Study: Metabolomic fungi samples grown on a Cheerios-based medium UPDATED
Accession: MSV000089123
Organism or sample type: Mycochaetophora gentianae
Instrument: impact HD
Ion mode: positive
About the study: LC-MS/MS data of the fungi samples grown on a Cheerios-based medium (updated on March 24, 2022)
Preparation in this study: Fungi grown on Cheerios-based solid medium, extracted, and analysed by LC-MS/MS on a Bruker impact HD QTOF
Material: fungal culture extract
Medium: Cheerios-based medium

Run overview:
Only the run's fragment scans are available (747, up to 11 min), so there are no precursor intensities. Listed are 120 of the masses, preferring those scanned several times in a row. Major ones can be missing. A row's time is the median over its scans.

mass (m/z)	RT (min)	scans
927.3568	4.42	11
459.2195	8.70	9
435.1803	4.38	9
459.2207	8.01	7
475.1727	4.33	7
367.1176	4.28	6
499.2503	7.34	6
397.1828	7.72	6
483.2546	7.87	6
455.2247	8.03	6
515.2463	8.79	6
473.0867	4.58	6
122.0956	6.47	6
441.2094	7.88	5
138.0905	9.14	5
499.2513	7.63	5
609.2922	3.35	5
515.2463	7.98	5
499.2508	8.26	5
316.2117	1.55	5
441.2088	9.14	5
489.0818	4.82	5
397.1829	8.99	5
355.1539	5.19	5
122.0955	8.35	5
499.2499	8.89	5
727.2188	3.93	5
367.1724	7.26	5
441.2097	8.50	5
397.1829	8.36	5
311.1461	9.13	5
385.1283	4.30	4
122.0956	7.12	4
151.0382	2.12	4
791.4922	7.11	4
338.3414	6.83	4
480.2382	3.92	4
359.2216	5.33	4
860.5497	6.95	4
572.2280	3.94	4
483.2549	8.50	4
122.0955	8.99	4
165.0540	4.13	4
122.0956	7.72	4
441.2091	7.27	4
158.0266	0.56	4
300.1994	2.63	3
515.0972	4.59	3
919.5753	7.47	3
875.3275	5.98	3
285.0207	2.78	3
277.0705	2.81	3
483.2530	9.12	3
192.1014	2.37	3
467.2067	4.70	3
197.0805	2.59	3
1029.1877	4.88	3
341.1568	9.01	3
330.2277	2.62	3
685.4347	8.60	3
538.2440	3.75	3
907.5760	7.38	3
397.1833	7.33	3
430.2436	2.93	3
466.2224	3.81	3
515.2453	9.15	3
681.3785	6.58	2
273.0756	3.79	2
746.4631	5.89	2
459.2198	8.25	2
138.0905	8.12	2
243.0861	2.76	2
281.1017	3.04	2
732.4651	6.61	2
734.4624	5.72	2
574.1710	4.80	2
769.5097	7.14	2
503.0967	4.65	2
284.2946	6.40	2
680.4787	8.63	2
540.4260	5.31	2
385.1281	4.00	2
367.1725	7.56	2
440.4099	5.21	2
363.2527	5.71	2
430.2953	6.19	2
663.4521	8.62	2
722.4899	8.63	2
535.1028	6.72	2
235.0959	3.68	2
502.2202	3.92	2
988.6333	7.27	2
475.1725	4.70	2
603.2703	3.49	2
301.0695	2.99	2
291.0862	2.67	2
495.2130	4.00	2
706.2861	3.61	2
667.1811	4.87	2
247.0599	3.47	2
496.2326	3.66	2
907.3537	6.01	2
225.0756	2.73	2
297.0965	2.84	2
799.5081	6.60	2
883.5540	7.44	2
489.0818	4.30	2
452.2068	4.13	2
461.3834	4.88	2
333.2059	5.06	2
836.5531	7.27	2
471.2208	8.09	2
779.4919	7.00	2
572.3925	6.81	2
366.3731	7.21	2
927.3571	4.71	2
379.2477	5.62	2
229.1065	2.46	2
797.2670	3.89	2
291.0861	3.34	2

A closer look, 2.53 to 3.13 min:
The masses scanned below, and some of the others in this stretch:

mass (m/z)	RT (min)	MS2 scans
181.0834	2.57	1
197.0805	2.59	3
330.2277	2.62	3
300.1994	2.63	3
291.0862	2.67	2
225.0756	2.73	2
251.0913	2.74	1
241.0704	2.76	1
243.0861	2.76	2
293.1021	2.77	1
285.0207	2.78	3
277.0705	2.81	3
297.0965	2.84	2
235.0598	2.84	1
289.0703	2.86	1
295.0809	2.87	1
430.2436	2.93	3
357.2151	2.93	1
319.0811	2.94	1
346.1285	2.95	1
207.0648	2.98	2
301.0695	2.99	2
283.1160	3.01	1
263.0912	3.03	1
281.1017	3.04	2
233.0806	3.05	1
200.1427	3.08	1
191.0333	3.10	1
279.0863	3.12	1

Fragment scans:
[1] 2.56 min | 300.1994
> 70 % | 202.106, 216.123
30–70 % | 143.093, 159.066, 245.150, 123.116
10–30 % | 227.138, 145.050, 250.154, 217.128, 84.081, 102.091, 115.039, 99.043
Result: Small ions: 123.116 C9H15+, 84.081 C5H10N+.

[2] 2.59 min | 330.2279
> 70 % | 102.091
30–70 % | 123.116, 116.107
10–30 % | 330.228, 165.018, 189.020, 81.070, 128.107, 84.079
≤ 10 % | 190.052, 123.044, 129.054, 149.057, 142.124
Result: Ion C17H32NO5+, likely [M+H]+ of C17H31NO5; structure open.
Peak assignments:
  81.070 = C6H9+
  102.091 = C5H12NO+
  116.107 = C6H14NO+
  123.116 = C9H15+
  128.107 = C7H14NO+
  129.054 = C6H9O3+
  330.228 = C17H32NO5+ precursor
Structure candidates for C17H31NO5 [M+H]+, most likely first:
  CCOC(=O)CCC(=O)OC1CC(C)(C)N(CCO)C(C)(C)C1 (in silico) 0.19
  something else 0.81

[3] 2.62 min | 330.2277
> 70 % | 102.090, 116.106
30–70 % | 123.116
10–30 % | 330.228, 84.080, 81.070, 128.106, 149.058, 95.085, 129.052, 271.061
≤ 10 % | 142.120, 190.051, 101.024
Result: Ion C17H32NO5+, likely [M+H]+ of C17H31NO5; structure open.
Peak assignments:
  81.070 = C6H9+
  84.080 = C5H10N+
  95.085 = C7H11+
  101.024 = C4H5O3+
  102.090 = C5H12NO+
  116.106 = C6H14NO+
  123.116 = C9H15+
  128.106 = C7H14NO+
  149.058 = C9H9O2+
  330.228 = C17H32NO5+ precursor
Structure candidates for C17H31NO5 [M+H]+, most likely first:
  CCOC(=O)CCC(=O)OC1CC(C)(C)N(CCO)C(C)(C)C1 (in silico) 0.19
  something else 0.81

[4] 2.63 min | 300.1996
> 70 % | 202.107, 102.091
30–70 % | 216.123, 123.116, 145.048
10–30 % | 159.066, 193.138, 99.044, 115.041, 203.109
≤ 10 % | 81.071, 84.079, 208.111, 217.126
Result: Likely magnesium adduct ion: MgC12H31NO4Na+.

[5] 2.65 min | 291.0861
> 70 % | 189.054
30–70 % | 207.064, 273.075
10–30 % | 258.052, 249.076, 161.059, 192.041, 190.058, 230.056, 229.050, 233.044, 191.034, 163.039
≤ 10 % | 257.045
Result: Ion C15H15O6+, likely [M+H]+ of C15H14O6; structure open.
Peak assignments:
  161.059 = C10H9O2+ loss of C5H6O4
  163.039 = C9H7O3+ loss of C6H8O3
  189.054 = C11H9O3+ loss of C4H6O3
  191.034 = C10H7O4+ loss of C5H8O2
  192.041 = C10H8O4+•
  207.064 = C11H11O4+ loss of C4H4O2
  230.056 = C13H10O4+•
  233.044 = C12H9O5+ loss of C3H6O
  249.076 = C13H13O5+ loss of C2H2O
  257.045 = C14H9O5+
  258.052 = C14H10O5+•
  273.075 = C15H13O5+ loss of H2O

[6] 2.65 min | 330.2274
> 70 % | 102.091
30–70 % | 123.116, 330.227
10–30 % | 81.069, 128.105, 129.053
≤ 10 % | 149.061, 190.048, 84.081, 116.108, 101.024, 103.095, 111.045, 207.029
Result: Ion C17H32NO5+, likely [M+H]+ of C17H31NO5; structure open. Likely class: Fatty Acyls. This scan alone may not settle the call.
Peak assignments:
  81.069 = C6H9+
  84.081 = C5H10N+
  101.024 = C4H5O3+
  102.091 = C5H12NO+
  116.108 = C6H14NO+
  123.116 = C9H15+
  330.227 = C17H32NO5+ precursor
Structure candidates for C17H31NO5 [M+H]+, most likely first:
  CCOC(=O)CCC(=O)OC1CC(C)(C)N(CCO)C(C)(C)C1 (in silico) 0.16
  CCOC(=O)CCC(=O)OC(C)N1C(C)(C)CC(O)CC1(C)C 0.03
  something else 0.81

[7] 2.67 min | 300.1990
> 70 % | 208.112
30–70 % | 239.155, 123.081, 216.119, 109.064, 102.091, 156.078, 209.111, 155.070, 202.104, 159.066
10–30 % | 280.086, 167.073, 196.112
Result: Small ions: 102.091 C5H12NO+.

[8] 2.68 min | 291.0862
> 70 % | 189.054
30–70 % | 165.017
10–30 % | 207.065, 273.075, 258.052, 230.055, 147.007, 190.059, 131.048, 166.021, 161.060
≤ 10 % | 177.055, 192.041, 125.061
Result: Ion C15H15O6+, likely [M+H]+ of C15H14O6; structure open.
Peak assignments:
  131.048 = C9H7O+ loss of C6H8O5
  161.060 = C10H9O2+ loss of C5H6O4
  165.017 = C8H5O4+ loss of C7H10O2
  177.055 = C10H9O3+ loss of C5H6O3
  189.054 = C11H9O3+ loss of C4H6O3
  207.065 = C11H11O4+ loss of C4H4O2
  258.052 = C14H10O5+•
  273.075 = C15H13O5+ loss of H2O

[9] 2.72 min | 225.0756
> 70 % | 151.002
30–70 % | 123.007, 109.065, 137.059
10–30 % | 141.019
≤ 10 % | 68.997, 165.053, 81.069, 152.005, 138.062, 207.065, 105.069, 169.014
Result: Ion C11H13O5+, likely [M+H]+ of C11H12O5; structure open.
Peak assignments:
  68.997 = C3HO2+ loss of C8H12O3
  81.069 = C6H9+ loss of C5H4O5
  105.069 = C8H9+ loss of C3H4O5
  109.065 = C7H9O+ loss of C4H4O4
  137.059 = C8H9O2+ loss of C3H4O3
  141.019 = C6H5O4+ loss of C5H8O
  207.065 = C11H11O4+ loss of H2O

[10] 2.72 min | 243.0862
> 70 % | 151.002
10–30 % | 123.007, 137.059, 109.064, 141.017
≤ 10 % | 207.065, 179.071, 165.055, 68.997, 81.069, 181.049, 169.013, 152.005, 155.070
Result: Ion C11H15O6+, likely [M+H]+ of C11H14O6; structure open.
Peak assignments:
  68.997 = C3HO2+ loss of C8H14O4
  81.069 = C6H9+ loss of C5H6O6
  109.064 = C7H9O+ loss of C4H6O5
  137.059 = C8H9O2+ loss of C3H6O4
  141.017 = C6H5O4+ loss of C5H10O2
  155.070 = C8H11O3+ loss of C3H4O3
  165.055 = C9H9O3+ loss of C2H6O3
  169.013 = C7H5O5+ loss of C4H10O
  179.071 = C10H11O3+ loss of CH2O2 + H2O
  181.049 = C9H9O4+ loss of C2H6O2
  207.065 = C11H11O4+ loss of 2 H2O
Structure candidates for C11H14O6 [M+H]+, most likely first:
  CC1(C)CC(=O)C2=C(O1)C(=O)C(O)C(O)C2O (in silico) 0.09
  CC(O)CCCC1=C(O)C(=CC(=O)O)OC1=O 0.05
  O=C(O)C=C1OC(=O)C(CCCCCO)=C1O 0.04
  something else 0.82

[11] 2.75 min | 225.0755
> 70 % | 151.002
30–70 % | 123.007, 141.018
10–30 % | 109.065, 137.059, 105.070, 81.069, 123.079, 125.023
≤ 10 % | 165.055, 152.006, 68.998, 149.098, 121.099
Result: Elutes with scan 10, and the two masses fit one molecule, C11H14O6, as [M+H]+ there and [M+H-H2O]+ here. The ion is then C11H13O5+.
Peak assignments:
  68.998 = C3HO2+ loss of C8H12O3
  81.069 = C6H9+ loss of C5H4O5
  105.070 = C8H9+ loss of C3H4O5
  109.065 = C7H9O+ loss of C4H4O4
  125.023 = C6H5O3+ loss of C5H8O2
  137.059 = C8H9O2+ loss of C3H4O3
  141.018 = C6H5O4+ loss of C5H8O

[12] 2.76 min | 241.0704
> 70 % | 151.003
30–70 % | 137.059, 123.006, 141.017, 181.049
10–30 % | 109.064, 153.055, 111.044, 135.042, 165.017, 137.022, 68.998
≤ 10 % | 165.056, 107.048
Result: Ion formula C11H13O6+; adduct and structure open.
Peak assignments:
  107.048 = C7H7O+ loss of C4H6O5
  109.064 = C7H9O+ loss of C4H4O5
  111.044 = C6H7O2+ loss of C5H6O4
  137.059 = C8H9O2+ loss of C3H4O4
  153.055 = C8H9O3+ loss of C3H4O3
  165.017 = C8H5O4+ loss of C3H8O2
  181.049 = C9H9O4+ loss of C2H4O2
Structure candidates for C11H12O6 [M+H]+, most likely first:
  CC(=O)OCC12CCC(O1)C1C(=O)OC(=O)C12 0.19
  CC(=O)OC1C2OC(=O)C3C2OC1C3C(C)=O 0.12
  CC(=O)OC(=O)C1CCC2C(=O)OC(=O)C2C1 0.07
  something else 0.62

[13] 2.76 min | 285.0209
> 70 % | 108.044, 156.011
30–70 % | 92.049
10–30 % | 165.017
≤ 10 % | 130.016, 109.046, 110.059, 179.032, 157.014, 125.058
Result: Formula C10H9ClN4O2S, ion [M+H]+. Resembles Sulfachloropyridazine (Nc1ccc(S(=O)(=O)Nc2ccc(Cl)nn2)cc1) but not peak for peak; possibly an isomer. Class: Benzenoids > Benzene and substituted derivatives.
Peak assignments:
  92.049 = C6H6N+ loss of C4H4ClN3O2S
  108.044 = C6H6NO+ loss of C4H4ClN3OS
  110.059 = C6H8NO+ loss of C4H2ClN3OS
  130.016 = C4H5ClN3+ loss of C6H5NO2S
  156.011 = C6H6NO2S+ loss of C4H4ClN3

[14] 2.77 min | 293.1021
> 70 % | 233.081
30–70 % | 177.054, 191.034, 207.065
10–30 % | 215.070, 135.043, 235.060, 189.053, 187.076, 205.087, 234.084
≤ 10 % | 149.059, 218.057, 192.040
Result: Ion C15H17O6+, likely [M+H]+ of C15H16O6; structure open. Likely class: Isocoumarins and derivatives.
Peak assignments:
  135.043 = C8H7O2+ loss of C7H10O4
  149.059 = C9H9O2+ loss of C6H8O4
  177.054 = C10H9O3+ loss of C5H8O3
  187.076 = C12H11O2+ loss of C3H6O4
  189.053 = C11H9O3+ loss of C4H8O3
  191.034 = C10H7O4+ loss of C5H10O2
  207.065 = C11H11O4+ loss of C4H6O2
  215.070 = C13H11O3+ loss of C2H6O3
  233.081 = C13H13O4+ loss of C2H4O2
  235.060 = C12H11O5+ loss of C3H6O
Structure candidates for C15H16O6 [M+H]+, most likely first:
  LL-Z1640-6, COc1cc(O)c2c(=O)oc(CC(O)CC(C)=O)cc2c1 0.38
  Peneciraistin D, Cc1c(O)cc2cc(CC(=O)CC(C)O)oc(=O)c2c1O 0.04
  something else 0.58

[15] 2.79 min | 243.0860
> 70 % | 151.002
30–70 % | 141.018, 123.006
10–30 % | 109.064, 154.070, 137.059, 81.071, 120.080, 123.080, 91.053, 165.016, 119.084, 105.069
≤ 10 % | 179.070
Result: Small ions: 120.080 C8H10N+, 105.069 C8H9+.

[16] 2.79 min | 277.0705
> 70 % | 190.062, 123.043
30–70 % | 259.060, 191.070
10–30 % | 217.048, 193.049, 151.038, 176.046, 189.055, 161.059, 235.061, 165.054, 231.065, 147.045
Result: Ion C14H13O6+, likely [M+H]+ of C14H12O6; structure open.
Peak assignments:
  151.038 = C8H7O3+ loss of C6H6O3
  161.059 = C10H9O2+ loss of C4H4O4
  165.054 = C9H9O3+ loss of C5H4O3
  176.046 = C10H8O3+•
  189.055 = C11H9O3+ loss of C3H4O3
  190.062 = C11H10O3+•
  191.070 = C11H11O3+ loss of C3H2O3
  193.049 = C10H9O4+ loss of C4H4O2
  217.048 = C12H9O4+ loss of C2H4O2
  231.065 = C13H11O4+ loss of CH2O2
  259.060 = C14H11O5+ loss of H2O

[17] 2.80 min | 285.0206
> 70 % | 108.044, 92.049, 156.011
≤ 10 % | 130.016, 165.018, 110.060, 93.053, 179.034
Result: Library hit: Sulfachloropyridazine; C10H9ClN4O2S; [M+H]+; Nc1ccc(S(=O)(=O)Nc2ccc(Cl)nn2)cc1. Compound class: Benzenoids > Benzene and substituted derivatives.
Peak assignments:
  92.049 = C6H6N+ loss of C4H4ClN3O2S
  108.044 = C6H6NO+ loss of C4H4ClN3OS
  110.060 = C6H8NO+ loss of C4H2ClN3OS
  130.016 = C4H5ClN3+ loss of C6H5NO2S
  156.011 = C6H6NO2S+ loss of C4H4ClN3

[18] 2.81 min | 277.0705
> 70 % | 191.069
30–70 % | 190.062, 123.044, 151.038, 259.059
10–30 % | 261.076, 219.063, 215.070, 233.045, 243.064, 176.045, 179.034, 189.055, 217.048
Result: Ion C14H13O6+, likely [M+H]+ of C14H12O6; structure open.
Peak assignments:
  151.038 = C8H7O3+ loss of C6H6O3
  176.045 = C10H8O3+•
  179.034 = C9H7O4+ loss of C5H6O2
  189.055 = C11H9O3+ loss of C3H4O3
  190.062 = C11H10O3+•
  191.069 = C11H11O3+ loss of C3H2O3
  215.070 = C13H11O3+ loss of CH2O3
  217.048 = C12H9O4+ loss of C2H4O2
  259.059 = C14H11O5+ loss of H2O

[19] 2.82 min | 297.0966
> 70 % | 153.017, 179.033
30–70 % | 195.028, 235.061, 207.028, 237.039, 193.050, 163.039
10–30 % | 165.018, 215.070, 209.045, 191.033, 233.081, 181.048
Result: Ion formula C14H17O7+; adduct and structure open.
Peak assignments:
  153.017 = C7H5O4+ loss of C7H12O3
  163.039 = C9H7O3+ loss of C5H10O4
  165.018 = C8H5O4+ loss of C6H12O3
  179.033 = C9H7O4+ loss of C5H10O3
  181.048 = C9H9O4+ loss of C5H8O3
  191.033 = C10H7O4+ loss of C4H10O3
  193.050 = C10H9O4+ loss of C4H8O3
  195.028 = C9H7O5+ loss of C5H10O2
  207.028 = C10H7O5+ loss of C4H10O2
  215.070 = C13H11O3+
  233.081 = C13H13O4+ loss of CH2O2 + H2O
  237.039 = C11H9O6+ loss of C3H8O

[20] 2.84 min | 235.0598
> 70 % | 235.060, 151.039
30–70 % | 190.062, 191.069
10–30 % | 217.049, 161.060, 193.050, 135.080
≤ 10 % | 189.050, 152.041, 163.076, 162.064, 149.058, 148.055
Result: Ion formula C12H11O5+; adduct and structure open. Possibly formed in the source.
Peak assignments:
  135.080 = C9H11O+ loss of C3O4
  151.039 = C8H7O3+ loss of C4H4O2
  161.060 = C10H9O2+ loss of C2H2O3
  163.076 = C10H11O2+ loss of C2O3
  190.062 = C11H10O3+•
  217.049 = C12H9O4+ loss of H2O
  235.060 = C12H11O5+ precursor

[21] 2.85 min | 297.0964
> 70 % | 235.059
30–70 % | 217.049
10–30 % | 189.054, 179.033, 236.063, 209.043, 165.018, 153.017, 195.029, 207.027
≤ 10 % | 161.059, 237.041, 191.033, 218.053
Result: Ion C14H17O7+, likely [M+H]+ of C14H16O7; structure open.
Peak assignments:
  161.059 = C10H9O2+ loss of C4H8O5
  165.018 = C8H5O4+ loss of C6H12O3
  179.033 = C9H7O4+ loss of C5H10O3
  189.054 = C11H9O3+ loss of C3H8O4
  191.033 = C10H7O4+ loss of C4H10O3
  195.029 = C9H7O5+ loss of C5H10O2
  209.043 = C10H9O5+ loss of C4H8O2
  217.049 = C12H9O4+
  235.059 = C12H11O5+ loss of C2H6O2

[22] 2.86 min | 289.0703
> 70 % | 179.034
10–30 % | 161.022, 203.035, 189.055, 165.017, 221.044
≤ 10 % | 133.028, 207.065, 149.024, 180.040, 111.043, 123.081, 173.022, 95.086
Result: Ion C15H13O6+, likely [M+H]+ of C15H12O6; structure open.
Peak assignments:
  111.043 = C6H7O2+ loss of C9H6O4
  133.028 = C8H5O2+ loss of C7H8O4
  149.024 = C8H5O3+ loss of C7H8O3
  161.022 = C9H5O3+ loss of C6H8O3
  165.017 = C8H5O4+ loss of C7H8O2
  179.034 = C9H7O4+ loss of C6H6O2
  207.065 = C11H11O4+ loss of C4H2O2
  221.044 = C11H9O5+ loss of C4H4O

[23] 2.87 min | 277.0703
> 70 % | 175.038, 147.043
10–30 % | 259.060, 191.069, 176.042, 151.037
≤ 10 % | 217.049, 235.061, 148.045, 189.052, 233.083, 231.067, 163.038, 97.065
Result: Ion C14H13O6+, likely [M+H]+ of C14H12O6; structure open.
Peak assignments:
  97.065 = C6H9O+ loss of C8H4O5
  147.043 = C9H7O2+ loss of C5H6O4
  163.038 = C9H7O3+ loss of C5H6O3
  175.038 = C10H7O3+ loss of C4H6O3
  191.069 = C11H11O3+ loss of C3H2O3
  217.049 = C12H9O4+ loss of C2H4O2

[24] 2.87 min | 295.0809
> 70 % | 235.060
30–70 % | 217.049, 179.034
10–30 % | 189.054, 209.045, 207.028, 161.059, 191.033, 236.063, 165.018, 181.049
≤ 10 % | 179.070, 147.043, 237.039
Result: Ion C14H15O7+, likely [M+H]+ of C14H14O7; structure open.
Peak assignments:
  147.043 = C9H7O2+ loss of C5H8O5
  161.059 = C10H9O2+ loss of C4H6O5
  165.018 = C8H5O4+ loss of C6H10O3
  179.034 = C9H7O4+ loss of C5H8O3
  179.070 = C10H11O3+ loss of C4H4O4
  181.049 = C9H9O4+ loss of C5H6O3
  189.054 = C11H9O3+ loss of C3H6O4
  191.033 = C10H7O4+ loss of C4H8O3
  207.028 = C10H7O5+ loss of C4H8O2
  209.045 = C10H9O5+ loss of C4H6O2
  217.049 = C12H9O4+ loss of C2H6O3
  235.060 = C12H11O5+ loss of C2H4O2
  237.039 = C11H9O6+ loss of C3H6O
Structure candidates for C14H14O7 [M+H]+, most likely first:
  CC(=O)CC(O)Cc1cc2c(O)c(O)cc(O)c2c(=O)o1 (in silico) 0.12
  CC(=O)CC(O)Cc1cc2cc(O)c(O)c(O)c2c(=O)o1 (in silico) 0.05
  something else 0.83

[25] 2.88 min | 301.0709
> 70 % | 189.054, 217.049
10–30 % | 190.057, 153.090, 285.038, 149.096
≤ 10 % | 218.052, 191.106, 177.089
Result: Ion formula C16H13O6+; adduct and structure open.
Peak assignments:
  189.054 = C11H9O3+ loss of C5H4O3
  217.049 = C12H9O4+ loss of C4H4O2
  285.038 = C15H9O6+ loss of CH4

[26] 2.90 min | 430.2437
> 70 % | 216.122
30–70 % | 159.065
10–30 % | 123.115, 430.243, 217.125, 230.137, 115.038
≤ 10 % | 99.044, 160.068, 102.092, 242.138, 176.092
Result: Likely COC(=O)CCC(=O)OCCN1C(C)(C)CC(OC(=O)CCC(=O)OC)CC1(C)C (C21H35NO8, [M+H]+). Likely class: Carboxylic acids and derivatives.
Peak assignments:
  99.044 = C5H7O2+
  102.092 = C5H12NO+
  115.038 = C5H7O3+
  123.115 = C9H15+
  159.065 = C7H11O4+
  176.092 = C7H14NO4+
  216.122 = C10H18NO4+
  242.138 = C12H20NO4+ loss of C9H16O4
  430.243 = C21H36NO8+ precursor
Structure candidates for C21H35NO8 [M+H]+, most likely first:
  COC(=O)CCC(=O)OCCN1C(C)(C)CC(OC(=O)CCC(=O)OC)CC1(C)C 0.78
  something else 0.22

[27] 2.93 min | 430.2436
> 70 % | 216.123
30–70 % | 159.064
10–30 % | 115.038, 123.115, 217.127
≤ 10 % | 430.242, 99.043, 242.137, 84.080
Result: Likely COC(=O)CCC(=O)OCCN1C(C)(C)CC(OC(=O)CCC(=O)OC)CC1(C)C (C21H35NO8, [M+H]+). Likely class: Carboxylic acids and derivatives.
Peak assignments:
  84.080 = C5H10N+ tetrahydropyridinium (piperidine type)
  99.043 = C5H7O2+
  115.038 = C5H7O3+
  123.115 = C9H15+
  159.064 = C7H11O4+
  216.123 = C10H18NO4+
  242.137 = C12H20NO4+ loss of C9H16O4
  430.242 = C21H36NO8+ precursor
Structure candidates for C21H35NO8 [M+H]+, most likely first:
  COC(=O)CCC(=O)OCCN1C(C)(C)CC(OC(=O)CCC(=O)OC)CC1(C)C 0.78
  something else 0.22

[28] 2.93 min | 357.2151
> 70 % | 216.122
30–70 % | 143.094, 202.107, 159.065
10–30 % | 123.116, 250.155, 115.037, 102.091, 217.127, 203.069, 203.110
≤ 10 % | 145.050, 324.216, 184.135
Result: Likely magnesium adduct ion: MgC17H34N2O2Cl+.

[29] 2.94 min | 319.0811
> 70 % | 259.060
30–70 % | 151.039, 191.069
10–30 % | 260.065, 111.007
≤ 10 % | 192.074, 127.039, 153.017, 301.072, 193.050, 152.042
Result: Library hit: Octoketide 4b; C16H14O7; [M+H]+; Cc1cc(O)cc2c1C(=O)CC(O)(Cc1cc(=O)cc(O)o1)O2. Compound class: Organoheterocyclic compounds > Benzopyrans.
Peak assignments:
  111.007 = C5H3O3+
  127.039 = C6H7O3+ loss of C10H8O4
  151.039 = C8H7O3+ loss of C8H8O4
  153.017 = C7H5O4+ loss of C9H10O3
  191.069 = C11H11O3+ loss of C5H4O4
  193.050 = C10H9O4+ loss of C6H6O3
  259.060 = C14H11O5+ loss of C2H4O2

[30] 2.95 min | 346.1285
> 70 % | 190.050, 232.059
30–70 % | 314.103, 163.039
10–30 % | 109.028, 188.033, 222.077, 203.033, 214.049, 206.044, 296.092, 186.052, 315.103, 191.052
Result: Ion formula probably C18H20NO6+.
Peak assignments:
  109.028 = C6H5O2+
  163.039 = C9H7O3+ loss of C9H13NO3
  186.052 = C8H10O5+•
  188.033 = C10H6NO3+ loss of C8H14O3
  190.050 = C10H8NO3+ loss of C8H12O3
  203.033 = C11H7O4+ loss of C7H13NO2
  206.044 = C10H8NO4+ loss of C8H12O2
  214.049 = C12H8NO3+ loss of C6H12O3
  232.059 = C12H10NO4+ loss of C6H10O2
Structure candidates for C18H19NO6 [M+H]+, most likely first:
  O=c1cc(CN2CCC3(CC2)OCCO3)c2cc3c(cc2o1)OCO3 0.14
  COC(=O)CCC(C)=CCc1c(O)c2c(c(C#N)c1OC)COC2=O 0.04
  COC(=O)c1cc(NCCC(=O)c2ccc(C)o2)cc(C(=O)OC)c1 0.03
  something else 0.79

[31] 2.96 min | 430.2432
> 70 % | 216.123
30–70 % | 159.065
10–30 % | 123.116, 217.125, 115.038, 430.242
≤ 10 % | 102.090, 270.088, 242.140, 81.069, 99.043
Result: Likely COC(=O)CCC(=O)OCCN1C(C)(C)CC(OC(=O)CCC(=O)OC)CC1(C)C (C21H35NO8, [M+H]+). Likely class: Carboxylic acids and derivatives.
Peak assignments:
  81.069 = C6H9+
  102.090 = C5H12NO+
  123.116 = C9H15+
  159.065 = C7H11O4+
  216.123 = C10H18NO4+
  430.242 = C21H36NO8+ precursor
Structure candidates for C21H35NO8 [M+H]+, most likely first:
  COC(=O)CCC(=O)OCCN1C(C)(C)CC(OC(=O)CCC(=O)OC)CC1(C)C 0.78
  something else 0.22

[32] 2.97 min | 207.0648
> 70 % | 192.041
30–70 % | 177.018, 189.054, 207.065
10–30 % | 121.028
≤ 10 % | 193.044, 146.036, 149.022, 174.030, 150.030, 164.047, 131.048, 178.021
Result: Ion formula C11H11O4+; adduct and structure open.
Peak assignments:
  121.028 = C7H5O2+ loss of C4H6O2
  131.048 = C9H7O+ loss of C2H4O3
  149.022 = C8H5O3+ loss of C3H6O
  177.018 = C9H5O4+ loss of C2H6
  189.054 = C11H9O3+ loss of H2O
  192.041 = C10H8O4+•
  207.065 = C11H11O4+ precursor

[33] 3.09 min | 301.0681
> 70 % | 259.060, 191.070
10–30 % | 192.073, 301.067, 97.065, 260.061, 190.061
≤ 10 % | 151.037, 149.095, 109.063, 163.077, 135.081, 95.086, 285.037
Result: Elutes with scan 29, and the two masses fit one molecule, C16H14O7, as [M+H]+ there and [M+H-H2O]+ here. From this scan alone: Ion formula probably C14H14NaO6+.
Peak assignments:
  95.086 = C7H11+
  97.065 = C6H9O+
  149.095 = C10H13O+ loss of C4HNaO5
  151.037 = C6H8NaO3+ loss of C8H6O3
  191.070 = C11H11O3+ loss of C3H3NaO3
  259.060 = C14H11O5+
  285.037 = C13H10NaO6+ loss of CH4
  301.067 = C14H14NaO6+ precursor

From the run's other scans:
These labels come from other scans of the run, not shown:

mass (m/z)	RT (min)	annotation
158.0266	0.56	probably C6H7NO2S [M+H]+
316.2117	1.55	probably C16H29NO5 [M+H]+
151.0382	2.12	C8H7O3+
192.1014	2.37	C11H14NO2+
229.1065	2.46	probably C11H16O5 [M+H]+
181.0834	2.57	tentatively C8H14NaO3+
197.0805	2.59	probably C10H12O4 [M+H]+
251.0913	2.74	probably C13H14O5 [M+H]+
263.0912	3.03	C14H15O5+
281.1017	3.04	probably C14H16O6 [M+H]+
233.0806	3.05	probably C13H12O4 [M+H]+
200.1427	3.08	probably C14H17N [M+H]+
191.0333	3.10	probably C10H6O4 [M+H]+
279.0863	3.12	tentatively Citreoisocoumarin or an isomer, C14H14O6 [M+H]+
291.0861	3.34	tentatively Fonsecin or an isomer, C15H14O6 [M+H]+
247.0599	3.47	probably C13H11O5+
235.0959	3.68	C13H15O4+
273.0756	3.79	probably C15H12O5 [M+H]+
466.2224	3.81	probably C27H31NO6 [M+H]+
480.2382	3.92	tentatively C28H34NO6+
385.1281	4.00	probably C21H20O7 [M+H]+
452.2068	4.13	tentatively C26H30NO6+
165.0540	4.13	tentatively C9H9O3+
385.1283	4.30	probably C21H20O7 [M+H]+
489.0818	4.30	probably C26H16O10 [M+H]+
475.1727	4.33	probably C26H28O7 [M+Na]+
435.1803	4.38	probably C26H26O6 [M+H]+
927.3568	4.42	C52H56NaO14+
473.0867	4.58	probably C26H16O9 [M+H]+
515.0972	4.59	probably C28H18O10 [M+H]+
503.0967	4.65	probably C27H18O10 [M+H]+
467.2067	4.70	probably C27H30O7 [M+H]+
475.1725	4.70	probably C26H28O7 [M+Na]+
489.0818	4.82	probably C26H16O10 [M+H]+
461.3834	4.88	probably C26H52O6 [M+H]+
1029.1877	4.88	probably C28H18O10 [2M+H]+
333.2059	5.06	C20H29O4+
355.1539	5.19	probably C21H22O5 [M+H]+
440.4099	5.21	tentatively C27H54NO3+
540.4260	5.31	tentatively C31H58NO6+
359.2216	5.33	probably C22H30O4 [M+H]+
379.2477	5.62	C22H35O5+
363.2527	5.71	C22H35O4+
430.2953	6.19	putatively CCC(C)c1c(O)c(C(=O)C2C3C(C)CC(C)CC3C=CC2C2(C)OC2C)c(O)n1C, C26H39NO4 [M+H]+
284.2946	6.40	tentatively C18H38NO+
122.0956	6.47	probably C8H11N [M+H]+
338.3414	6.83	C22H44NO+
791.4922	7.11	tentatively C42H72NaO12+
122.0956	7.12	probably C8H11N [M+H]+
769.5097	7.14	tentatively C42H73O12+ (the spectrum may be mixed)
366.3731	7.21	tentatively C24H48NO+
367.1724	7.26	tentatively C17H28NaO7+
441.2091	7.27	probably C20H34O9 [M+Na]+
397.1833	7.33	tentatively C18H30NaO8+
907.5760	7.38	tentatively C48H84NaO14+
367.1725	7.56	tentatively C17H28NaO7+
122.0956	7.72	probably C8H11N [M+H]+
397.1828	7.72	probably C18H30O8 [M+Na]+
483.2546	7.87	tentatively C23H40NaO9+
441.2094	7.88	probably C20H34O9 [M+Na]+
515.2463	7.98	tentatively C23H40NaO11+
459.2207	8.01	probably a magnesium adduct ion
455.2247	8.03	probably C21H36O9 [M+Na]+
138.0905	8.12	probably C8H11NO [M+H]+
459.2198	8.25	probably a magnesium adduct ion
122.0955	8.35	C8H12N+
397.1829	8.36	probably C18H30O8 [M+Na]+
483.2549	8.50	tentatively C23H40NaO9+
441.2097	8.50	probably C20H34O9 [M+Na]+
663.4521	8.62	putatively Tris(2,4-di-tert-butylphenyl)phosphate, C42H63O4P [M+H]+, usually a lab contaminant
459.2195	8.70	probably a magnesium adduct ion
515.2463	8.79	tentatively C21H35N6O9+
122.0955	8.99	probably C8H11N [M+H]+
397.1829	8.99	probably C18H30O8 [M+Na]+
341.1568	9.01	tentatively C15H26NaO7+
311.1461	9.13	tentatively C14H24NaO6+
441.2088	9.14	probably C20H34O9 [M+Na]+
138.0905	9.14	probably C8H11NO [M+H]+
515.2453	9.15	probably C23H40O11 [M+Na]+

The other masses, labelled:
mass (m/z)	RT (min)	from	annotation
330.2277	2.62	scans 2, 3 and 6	probably C17H31NO5 [M+H]+
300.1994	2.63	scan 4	probably a magnesium adduct ion
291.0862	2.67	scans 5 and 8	probably C15H14O6 [M+H]+
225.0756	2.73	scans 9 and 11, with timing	probably [M+H-H2O]+ of the molecule that gives 243.0861 (C11H14O6)
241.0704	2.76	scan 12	C11H13O6+
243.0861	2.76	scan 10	probably C11H14O6 [M+H]+
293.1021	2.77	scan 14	probably C15H16O6 [M+H]+
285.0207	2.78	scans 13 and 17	putatively Sulfachloropyridazine, C10H9ClN4O2S [M+H]+, often an added standard
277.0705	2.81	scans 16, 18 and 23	probably C14H12O6 [M+H]+
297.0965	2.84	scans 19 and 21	probably C14H16O7 [M+H]+
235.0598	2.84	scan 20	C12H11O5+
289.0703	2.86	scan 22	probably C15H12O6 [M+H]+
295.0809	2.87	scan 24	probably C14H14O7 [M+H]+
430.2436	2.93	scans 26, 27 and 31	likely COC(=O)CCC(=O)OCCN1C(C)(C)CC(OC(=O)CCC(=O)OC)CC1(C)C, C21H35NO8 [M+H]+, usually a lab contaminant
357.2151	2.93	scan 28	probably a magnesium adduct ion
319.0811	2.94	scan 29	putatively Octoketide 4b, C16H14O7 [M+H]+
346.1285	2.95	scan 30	tentatively C18H20NO6+
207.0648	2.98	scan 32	C11H11O4+
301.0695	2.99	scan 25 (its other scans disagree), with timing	probably [M+H-H2O]+ of the molecule that gives 319.0811 (putatively Octoketide 4b)
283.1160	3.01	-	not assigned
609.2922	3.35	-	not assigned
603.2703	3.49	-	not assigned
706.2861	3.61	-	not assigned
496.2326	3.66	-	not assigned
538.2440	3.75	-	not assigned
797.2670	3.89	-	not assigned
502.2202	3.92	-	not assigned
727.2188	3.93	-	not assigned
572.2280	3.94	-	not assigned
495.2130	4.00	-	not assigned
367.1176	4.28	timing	probably [M+H-H2O]+ of the molecule that gives 385.1283 (C21H20O7)
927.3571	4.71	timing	probably [2M+Na]+ of the molecule that gives 475.1725 (C26H28O7)
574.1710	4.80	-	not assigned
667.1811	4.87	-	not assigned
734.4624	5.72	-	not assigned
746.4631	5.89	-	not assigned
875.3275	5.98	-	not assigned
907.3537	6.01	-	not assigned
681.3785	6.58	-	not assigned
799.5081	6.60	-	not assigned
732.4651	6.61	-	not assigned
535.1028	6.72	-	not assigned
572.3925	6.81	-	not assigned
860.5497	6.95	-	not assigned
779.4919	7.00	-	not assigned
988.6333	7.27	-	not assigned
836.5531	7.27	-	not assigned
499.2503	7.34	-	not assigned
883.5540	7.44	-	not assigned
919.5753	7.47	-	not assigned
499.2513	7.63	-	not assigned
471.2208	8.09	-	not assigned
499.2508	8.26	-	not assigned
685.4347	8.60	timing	probably [M+Na]+ of the molecule that gives 663.4521 (putatively Tris(2,4-di-tert-butylphenyl)phosphate), usually a lab contaminant
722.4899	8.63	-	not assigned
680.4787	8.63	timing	probably [M+NH4]+ of the molecule that gives 663.4521 (putatively Tris(2,4-di-tert-butylphenyl)phosphate), usually a lab contaminant
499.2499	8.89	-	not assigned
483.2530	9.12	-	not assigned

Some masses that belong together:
- At 2.76 min, 2 masses probably come from one molecule, C11H14O6: 243.0861 [M+H]+ and 225.0756 [M+H-H2O]+.
- At 2.94 min, 2 masses probably come from one molecule, putatively Octoketide 4b (C16H14O7): 319.0811 [M+H]+ and 301.0695 [M+H-H2O]+.
- At 4.30 min, 2 masses probably come from one molecule, C21H20O7: 385.1283 [M+H]+ and 367.1176 [M+H-H2O]+.
- At 4.70 min, 2 masses probably come from one molecule, C26H28O7: 475.1725 [M+Na]+ and 927.3571 [2M+Na]+.
- At 8.62 min, 3 masses probably come from one molecule, putatively Tris(2,4-di-tert-butylphenyl)phosphate (C42H63O4P), usually a lab contaminant: 663.4521 [M+H]+, 685.4347 [M+Na]+ and 680.4787 [M+NH4]+.